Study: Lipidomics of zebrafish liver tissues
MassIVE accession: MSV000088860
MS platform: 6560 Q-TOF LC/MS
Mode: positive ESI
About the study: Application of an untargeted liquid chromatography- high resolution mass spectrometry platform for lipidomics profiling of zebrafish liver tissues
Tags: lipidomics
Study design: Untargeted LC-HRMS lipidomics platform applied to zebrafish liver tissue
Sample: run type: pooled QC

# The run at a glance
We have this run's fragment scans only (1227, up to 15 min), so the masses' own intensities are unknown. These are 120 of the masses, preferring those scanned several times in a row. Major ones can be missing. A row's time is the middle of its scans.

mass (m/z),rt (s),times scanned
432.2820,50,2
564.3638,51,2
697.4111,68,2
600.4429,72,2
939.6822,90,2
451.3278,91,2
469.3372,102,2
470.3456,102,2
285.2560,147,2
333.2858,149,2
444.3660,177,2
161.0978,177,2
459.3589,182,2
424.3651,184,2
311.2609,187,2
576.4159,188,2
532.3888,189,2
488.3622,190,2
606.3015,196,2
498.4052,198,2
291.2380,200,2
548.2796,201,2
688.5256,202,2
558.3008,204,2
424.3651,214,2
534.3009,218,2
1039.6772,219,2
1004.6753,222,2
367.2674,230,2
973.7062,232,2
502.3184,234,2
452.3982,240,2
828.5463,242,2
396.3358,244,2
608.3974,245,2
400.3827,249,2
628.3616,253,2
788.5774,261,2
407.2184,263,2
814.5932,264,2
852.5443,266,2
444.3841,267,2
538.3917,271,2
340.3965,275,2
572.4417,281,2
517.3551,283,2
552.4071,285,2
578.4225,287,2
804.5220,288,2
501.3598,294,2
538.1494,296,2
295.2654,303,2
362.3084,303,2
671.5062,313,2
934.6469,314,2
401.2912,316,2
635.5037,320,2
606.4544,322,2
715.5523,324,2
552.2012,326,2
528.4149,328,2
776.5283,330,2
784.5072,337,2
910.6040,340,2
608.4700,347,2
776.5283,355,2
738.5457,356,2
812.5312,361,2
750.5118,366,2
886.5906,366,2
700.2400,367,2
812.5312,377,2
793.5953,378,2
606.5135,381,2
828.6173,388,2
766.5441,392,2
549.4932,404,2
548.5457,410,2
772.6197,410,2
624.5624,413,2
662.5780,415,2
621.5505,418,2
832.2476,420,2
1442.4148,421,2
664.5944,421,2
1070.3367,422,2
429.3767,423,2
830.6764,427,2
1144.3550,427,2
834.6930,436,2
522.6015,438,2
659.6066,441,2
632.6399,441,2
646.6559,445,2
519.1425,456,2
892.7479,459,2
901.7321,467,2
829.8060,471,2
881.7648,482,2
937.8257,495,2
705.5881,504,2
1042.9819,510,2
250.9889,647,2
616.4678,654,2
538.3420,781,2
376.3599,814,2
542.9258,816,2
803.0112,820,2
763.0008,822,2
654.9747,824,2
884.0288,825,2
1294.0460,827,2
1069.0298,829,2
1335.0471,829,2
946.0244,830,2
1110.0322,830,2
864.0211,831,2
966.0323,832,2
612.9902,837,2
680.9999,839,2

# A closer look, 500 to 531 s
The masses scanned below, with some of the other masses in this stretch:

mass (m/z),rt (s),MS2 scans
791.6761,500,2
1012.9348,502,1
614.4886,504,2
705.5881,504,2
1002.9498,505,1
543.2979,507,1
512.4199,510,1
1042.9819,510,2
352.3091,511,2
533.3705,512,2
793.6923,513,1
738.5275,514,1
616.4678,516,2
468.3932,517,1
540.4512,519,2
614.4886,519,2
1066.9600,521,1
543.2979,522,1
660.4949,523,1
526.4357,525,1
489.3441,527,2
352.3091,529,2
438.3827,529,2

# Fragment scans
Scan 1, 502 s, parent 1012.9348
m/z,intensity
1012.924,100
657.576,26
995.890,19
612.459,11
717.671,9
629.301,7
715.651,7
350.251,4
Best ion formula, uncertain: C65H122NO6+.

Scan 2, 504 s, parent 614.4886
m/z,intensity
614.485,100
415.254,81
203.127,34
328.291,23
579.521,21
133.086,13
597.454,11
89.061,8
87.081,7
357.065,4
Best ion formula, uncertain: C31H68NO10+.
Fragment ions: m/z 614.485 C31H68NO10+ (precursor); m/z 597.454 C31H65O10+; m/z 415.254 C18H39O10+; m/z 203.127 C10H19O4+; m/z 133.086 C6H13O3+; m/z 89.061 C4H9O2+; m/z 87.081 C5H11O+
Candidates for C31H64O10 [M+NH4]+, with the chance of each: CCCCCCCCCCCCCOCCOCCOCCOCCOCCOCCOCCOCCOCCO: 26%; something else: 74%

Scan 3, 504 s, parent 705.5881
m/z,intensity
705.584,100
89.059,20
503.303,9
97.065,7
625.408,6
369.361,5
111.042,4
Fragments with one fitting formula: 97.065 C6H9O+, 89.059 C4H9O2+. Commonly read as 89.059 (polyethylene glycol unit), though other structures fit. No formula scored well. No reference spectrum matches.

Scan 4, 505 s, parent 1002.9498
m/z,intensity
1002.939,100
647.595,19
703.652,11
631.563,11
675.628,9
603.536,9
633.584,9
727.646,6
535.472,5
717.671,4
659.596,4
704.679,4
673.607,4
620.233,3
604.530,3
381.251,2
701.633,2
[M+NH4]+ of TG 61:2, C64H120O6 (rule-based lipid annotation).
Fragment ions: m/z 1002.939 C64H124NO6+ (precursor); m/z 717.671 C47H89O4+; m/z 701.633 C45H83NO4+•; m/z 675.628 C44H83O4+; m/z 659.596 C43H79O4+; m/z 647.595 C42H79O4+; m/z 633.584 C41H77O4+; m/z 631.563 C41H75O4+; m/z 604.530 C38H70NO4+; m/z 603.536 C39H71O4+; m/z 381.251 C21H35NO5+•

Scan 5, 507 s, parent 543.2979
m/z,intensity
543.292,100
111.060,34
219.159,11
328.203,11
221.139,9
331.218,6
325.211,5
Best ion formula, uncertain: C29H44NaO8+. Another ion of the same compound would help confirm this.

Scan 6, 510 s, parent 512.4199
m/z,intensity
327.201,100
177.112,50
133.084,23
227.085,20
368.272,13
Tentatively Dodecylheptaglycol, CCCCCCCCCCCCOCCOCCOCCOCCOCCOCCOCCO or a related isomer (C26H54O8, [M+NH4]+). Class: Organooxygen compounds.
Fragment ions: m/z 327.201 C14H31O8+; m/z 177.112 C8H17O4+

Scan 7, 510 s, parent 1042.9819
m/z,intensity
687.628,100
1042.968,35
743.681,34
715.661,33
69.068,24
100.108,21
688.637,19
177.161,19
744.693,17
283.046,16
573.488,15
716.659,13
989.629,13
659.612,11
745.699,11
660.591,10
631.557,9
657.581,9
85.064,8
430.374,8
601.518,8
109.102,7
Composition C67H128NO6+; not identified further. Class: Glycerolipids.
Fragment ions: m/z 1042.968 C67H128NO6+ (precursor); m/z 744.693 C49H92O4+•; m/z 743.681 C48H89NO4+•; m/z 716.659 C46H86NO4+; m/z 715.661 C47H87O4+; m/z 688.637 C45H84O4+•; m/z 687.628 C45H83O4+; m/z 660.591 C42H78NO4+; m/z 657.581 C43H77O4+; m/z 601.518 C39H69O4+; m/z 85.064 C5H9O+

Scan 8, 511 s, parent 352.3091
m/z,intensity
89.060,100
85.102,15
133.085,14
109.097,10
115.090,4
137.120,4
Tentatively 2-[2-[2-(2-decoxyethoxy)ethoxy]ethoxy]ethanol, CCCCCCCCCCOCCOCCOCCOCCO or a related isomer (C18H38O5, [M+NH4]+). Class: Organooxygen compounds.
Fragment ions: m/z 85.102 C6H13+
Candidates for C18H38O5 [M+NH4]+, with the chance of each: 2-[2-[2-(2-decoxyethoxy)ethoxy]ethoxy]ethanol, CCCCCCCCCCOCCOCCOCCOCCO: 33%; 2-[2-[2-[2-(8-methylnonoxy)ethoxy]ethoxy]ethoxy]ethanol, CC(C)CCCCCCCOCCOCCOCCOCCO: 8%; something else: 59%

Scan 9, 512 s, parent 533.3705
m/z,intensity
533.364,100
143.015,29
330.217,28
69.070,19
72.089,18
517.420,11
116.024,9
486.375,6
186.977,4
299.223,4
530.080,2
Best ion formula, uncertain: C26H54NaO9+. Another ion of the same compound would help confirm this.

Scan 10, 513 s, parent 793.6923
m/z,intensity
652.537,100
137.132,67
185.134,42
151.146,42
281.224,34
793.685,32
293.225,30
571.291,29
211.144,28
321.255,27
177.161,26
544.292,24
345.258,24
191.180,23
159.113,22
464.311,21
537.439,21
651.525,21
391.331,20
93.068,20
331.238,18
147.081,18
Fragments with one fitting formula: 137.132 C10H17+. No formula scored well. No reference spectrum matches.

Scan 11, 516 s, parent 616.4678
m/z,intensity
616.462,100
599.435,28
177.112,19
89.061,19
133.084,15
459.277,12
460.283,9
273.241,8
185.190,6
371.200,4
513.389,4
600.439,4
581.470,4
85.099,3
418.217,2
Tentatively CCCCCCCCCCOCCOCCOCCOCCOCCOCCOCCOCCOCCOCCO or a related isomer (C30H62O11, [M+NH4]+). Class: Organooxygen compounds.
Fragment ions: m/z 616.462 C30H66NO11+ (precursor); m/z 599.435 C30H63O11+; m/z 459.277 C20H43O11+; m/z 273.241 C16H33O3+; m/z 185.190 C12H25O+; m/z 177.112 C8H17O4+; m/z 89.061 C4H9O2+
Candidates for C30H62O11 [M+NH4]+, with the chance of each: CCCCCCCCCCOCCOCCOCCOCCOCCOCCOCCOCCOCCOCCO: 33%; something else: 67%

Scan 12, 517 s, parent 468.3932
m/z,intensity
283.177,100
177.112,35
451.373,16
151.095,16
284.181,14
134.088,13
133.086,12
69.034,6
Likely formula C24H50O7 ([M+NH4]+, ion C24H54NO7+). Class: Organooxygen compounds.
Fragment ions: m/z 283.177 C12H27O7+; m/z 151.095 C6H15O4+; m/z 69.034 C4H5O+
Candidates for C24H50O7 [M+NH4]+, with the chance of each: Hexaethylene glycol monododecyl ether, CCCCCCCCCCCCOCCOCCOCCOCCOCCOCCO: 18%; CCCCCCCCCCC(C)OCCOCCOCCOCCOCCOCCO (in silico): 8%; something else: 74%

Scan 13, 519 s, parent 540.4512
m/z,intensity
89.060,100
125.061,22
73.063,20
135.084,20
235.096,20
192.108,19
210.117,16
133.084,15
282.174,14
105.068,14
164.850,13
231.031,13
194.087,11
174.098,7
Best ion formula, uncertain: C28H62NO8+.

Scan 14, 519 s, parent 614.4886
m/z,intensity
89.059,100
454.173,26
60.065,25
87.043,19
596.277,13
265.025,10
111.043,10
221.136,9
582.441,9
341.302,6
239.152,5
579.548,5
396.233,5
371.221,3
Tentatively CCCCCCCCCCCCCOCCOCCOCCOCCOCCOCCOCCOCCOCCO or a related isomer (C31H64O10, [M+NH4]+).
Fragment ions: m/z 111.043 C6H7O2+; m/z 89.059 C4H9O2+
Candidates for C31H64O10 [M+NH4]+, with the chance of each: CCCCCCCCCCCCCOCCOCCOCCOCCOCCOCCOCCOCCOCCO: 35%; something else: 65%

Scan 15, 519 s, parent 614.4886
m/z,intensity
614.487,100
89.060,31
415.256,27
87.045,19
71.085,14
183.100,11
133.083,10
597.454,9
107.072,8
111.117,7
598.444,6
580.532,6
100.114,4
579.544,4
Best ion formula, uncertain: C31H68NO10+. Class: Organooxygen compounds.
Fragment ions: m/z 614.487 C31H68NO10+ (precursor); m/z 597.454 C31H65O10+; m/z 415.256 C18H39O10+; m/z 183.100 C10H15O3+; m/z 111.117 C8H15+; m/z 89.060 C4H9O2+; m/z 87.045 C4H7O2+; m/z 71.085 C5H11+
Candidates for C31H64O10 [M+NH4]+, with the chance of each: CCCCCCCCCCCCCOCCOCCOCCOCCOCCOCCOCCOCCOCCO: 26%; something else: 74%

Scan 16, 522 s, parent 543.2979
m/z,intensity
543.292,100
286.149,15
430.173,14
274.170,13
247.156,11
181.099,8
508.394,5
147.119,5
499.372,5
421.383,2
Best ion formula, uncertain: C29H44NaO8+. Another ion of the same compound would help confirm this.

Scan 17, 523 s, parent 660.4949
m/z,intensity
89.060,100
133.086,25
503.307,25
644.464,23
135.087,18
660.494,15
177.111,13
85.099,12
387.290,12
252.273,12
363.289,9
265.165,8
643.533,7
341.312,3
Best ion formula, uncertain: C32H70NO12+.
Fragment ions: m/z 660.494 C32H70NO12+ (precursor); m/z 503.307 C22H47O12+; m/z 265.165 C12H25O6+; m/z 133.086 C6H13O3+; m/z 89.060 C4H9O2+

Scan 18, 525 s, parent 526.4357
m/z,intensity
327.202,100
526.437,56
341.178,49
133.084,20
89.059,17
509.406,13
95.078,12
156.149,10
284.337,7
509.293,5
Losses from the precursor: NH3 to 509.406. Fragments with one fitting formula: 89.059 C4H9O2+. Commonly read as 89.059 (polyethylene glycol unit), though other structures fit. No formula scored well. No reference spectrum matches.

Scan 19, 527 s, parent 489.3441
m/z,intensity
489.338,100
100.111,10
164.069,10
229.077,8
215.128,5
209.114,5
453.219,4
Best ion formula, uncertain: C24H50NaO8+. Another ion of the same compound would help confirm this.

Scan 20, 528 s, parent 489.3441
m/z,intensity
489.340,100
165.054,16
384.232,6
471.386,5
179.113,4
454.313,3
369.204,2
Best ion formula, uncertain: C24H50NaO8+. Another ion of the same compound would help confirm this.

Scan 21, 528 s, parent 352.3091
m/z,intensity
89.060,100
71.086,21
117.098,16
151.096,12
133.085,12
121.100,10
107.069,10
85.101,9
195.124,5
Tentatively 2-[2-[2-(2-decoxyethoxy)ethoxy]ethoxy]ethanol, CCCCCCCCCCOCCOCCOCCOCCO or a related isomer (C18H38O5, [M+NH4]+). Class: Organooxygen compounds.
Fragment ions: m/z 195.124 C8H19O5+; m/z 151.096 C6H15O4+; m/z 121.100 C9H13+; m/z 85.101 C6H13+; m/z 71.086 C5H11+
Candidates for C18H38O5 [M+NH4]+, with the chance of each: 2-[2-[2-(2-decoxyethoxy)ethoxy]ethoxy]ethanol, CCCCCCCCCCOCCOCCOCCOCCO: 34%; 2-[2-[2-[2-(8-methylnonoxy)ethoxy]ethoxy]ethoxy]ethanol, CC(C)CCCCCCCOCCOCCOCCOCCO: 8%; something else: 58%

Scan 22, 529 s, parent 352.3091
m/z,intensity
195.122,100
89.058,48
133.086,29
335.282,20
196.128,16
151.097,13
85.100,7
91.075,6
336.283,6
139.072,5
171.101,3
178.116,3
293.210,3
Likely formula C18H38O5 ([M+NH4]+, ion C18H42NO5+). Class: Organooxygen compounds.
Fragment ions: m/z 195.122 C8H19O5+; m/z 151.097 C6H15O4+; m/z 91.075 C4H11O2+; m/z 85.100 C6H13+
Candidates for C18H38O5 [M+NH4]+, with the chance of each: 2-[2-[2-(2-decoxyethoxy)ethoxy]ethoxy]ethanol, CCCCCCCCCCOCCOCCOCCOCCO: 19%; 2-[2-[2-[2-(8-methylnonoxy)ethoxy]ethoxy]ethoxy]ethanol, CC(C)CCCCCCCOCCOCCOCCOCCO: 5%; something else: 76%

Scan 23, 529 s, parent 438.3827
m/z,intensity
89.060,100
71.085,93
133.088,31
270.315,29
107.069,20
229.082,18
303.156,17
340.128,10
Composition C23H52NO6+; not identified further. Class: Organooxygen compounds.
Fragment ions: m/z 270.315 C18H40N+; m/z 107.069 C4H11O3+; m/z 71.085 C5H11+

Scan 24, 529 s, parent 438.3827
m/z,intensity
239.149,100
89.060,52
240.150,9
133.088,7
Best ion formula, uncertain: C23H52NO6+.
Fragment ions: m/z 239.149 C10H23O6+
Candidates for C23H48O6 [M+NH4]+, with the chance of each: 2-[2-[2-[2-(2-tridecoxyethoxy)ethoxy]ethoxy]ethoxy]ethanol, CCCCCCCCCCCCCOCCOCCOCCOCCOCCO: 10%; something else: 90%

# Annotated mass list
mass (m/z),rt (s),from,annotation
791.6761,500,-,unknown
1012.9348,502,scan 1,tentatively C65H122NO6+
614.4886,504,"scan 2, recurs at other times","tentatively C31H68NO10+ (perhaps background, or a peak's tail)"
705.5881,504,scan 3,unknown
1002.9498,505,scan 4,"TG 61:2, C64H120O6 [M+NH4]+"
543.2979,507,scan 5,tentatively C29H44NaO8+
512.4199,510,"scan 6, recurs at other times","tentatively Dodecylheptaglycol or an isomer, C26H54O8 [M+NH4]+, usually a lab contaminant (perhaps background, or a peak's tail)"
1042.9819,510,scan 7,C67H128NO6+
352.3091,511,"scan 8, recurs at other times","tentatively 2-[2-[2-(2-decoxyethoxy)ethoxy]ethoxy]ethanol or an isomer, C18H38O5 [M+NH4]+, usually a lab contaminant (perhaps background, or a peak's tail)"
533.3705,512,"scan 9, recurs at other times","tentatively C26H54NaO9+ (perhaps background, or a peak's tail)"
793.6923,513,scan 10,unknown
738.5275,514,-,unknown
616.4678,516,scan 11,"tentatively CCCCCCCCCCOCCOCCOCCOCCOCCOCCOCCOCCOCCOCCO or an isomer, C30H62O11 [M+NH4]+, usually a lab contaminant"
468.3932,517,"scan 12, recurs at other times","probably C24H50O7 [M+NH4]+ (perhaps background, or a peak's tail)"
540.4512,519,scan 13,tentatively C28H62NO8+
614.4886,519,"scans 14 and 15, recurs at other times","tentatively CCCCCCCCCCCCCOCCOCCOCCOCCOCCOCCOCCOCCOCCO or an isomer, C31H64O10 [M+NH4]+, usually a lab contaminant (perhaps background, or a peak's tail)"
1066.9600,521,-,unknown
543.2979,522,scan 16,tentatively C29H44NaO8+
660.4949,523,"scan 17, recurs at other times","tentatively C32H70NO12+ (perhaps background, or a peak's tail)"
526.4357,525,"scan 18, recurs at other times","unknown (perhaps background, or a peak's tail)"
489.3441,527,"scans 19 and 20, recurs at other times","tentatively C24H50NaO8+ (perhaps background, or a peak's tail)"
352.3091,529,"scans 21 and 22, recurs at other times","tentatively 2-[2-[2-(2-decoxyethoxy)ethoxy]ethoxy]ethanol or an isomer, C18H38O5 [M+NH4]+, usually a lab contaminant (perhaps background, or a peak's tail)"
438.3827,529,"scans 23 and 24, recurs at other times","C23H52NO6+ (perhaps background, or a peak's tail)"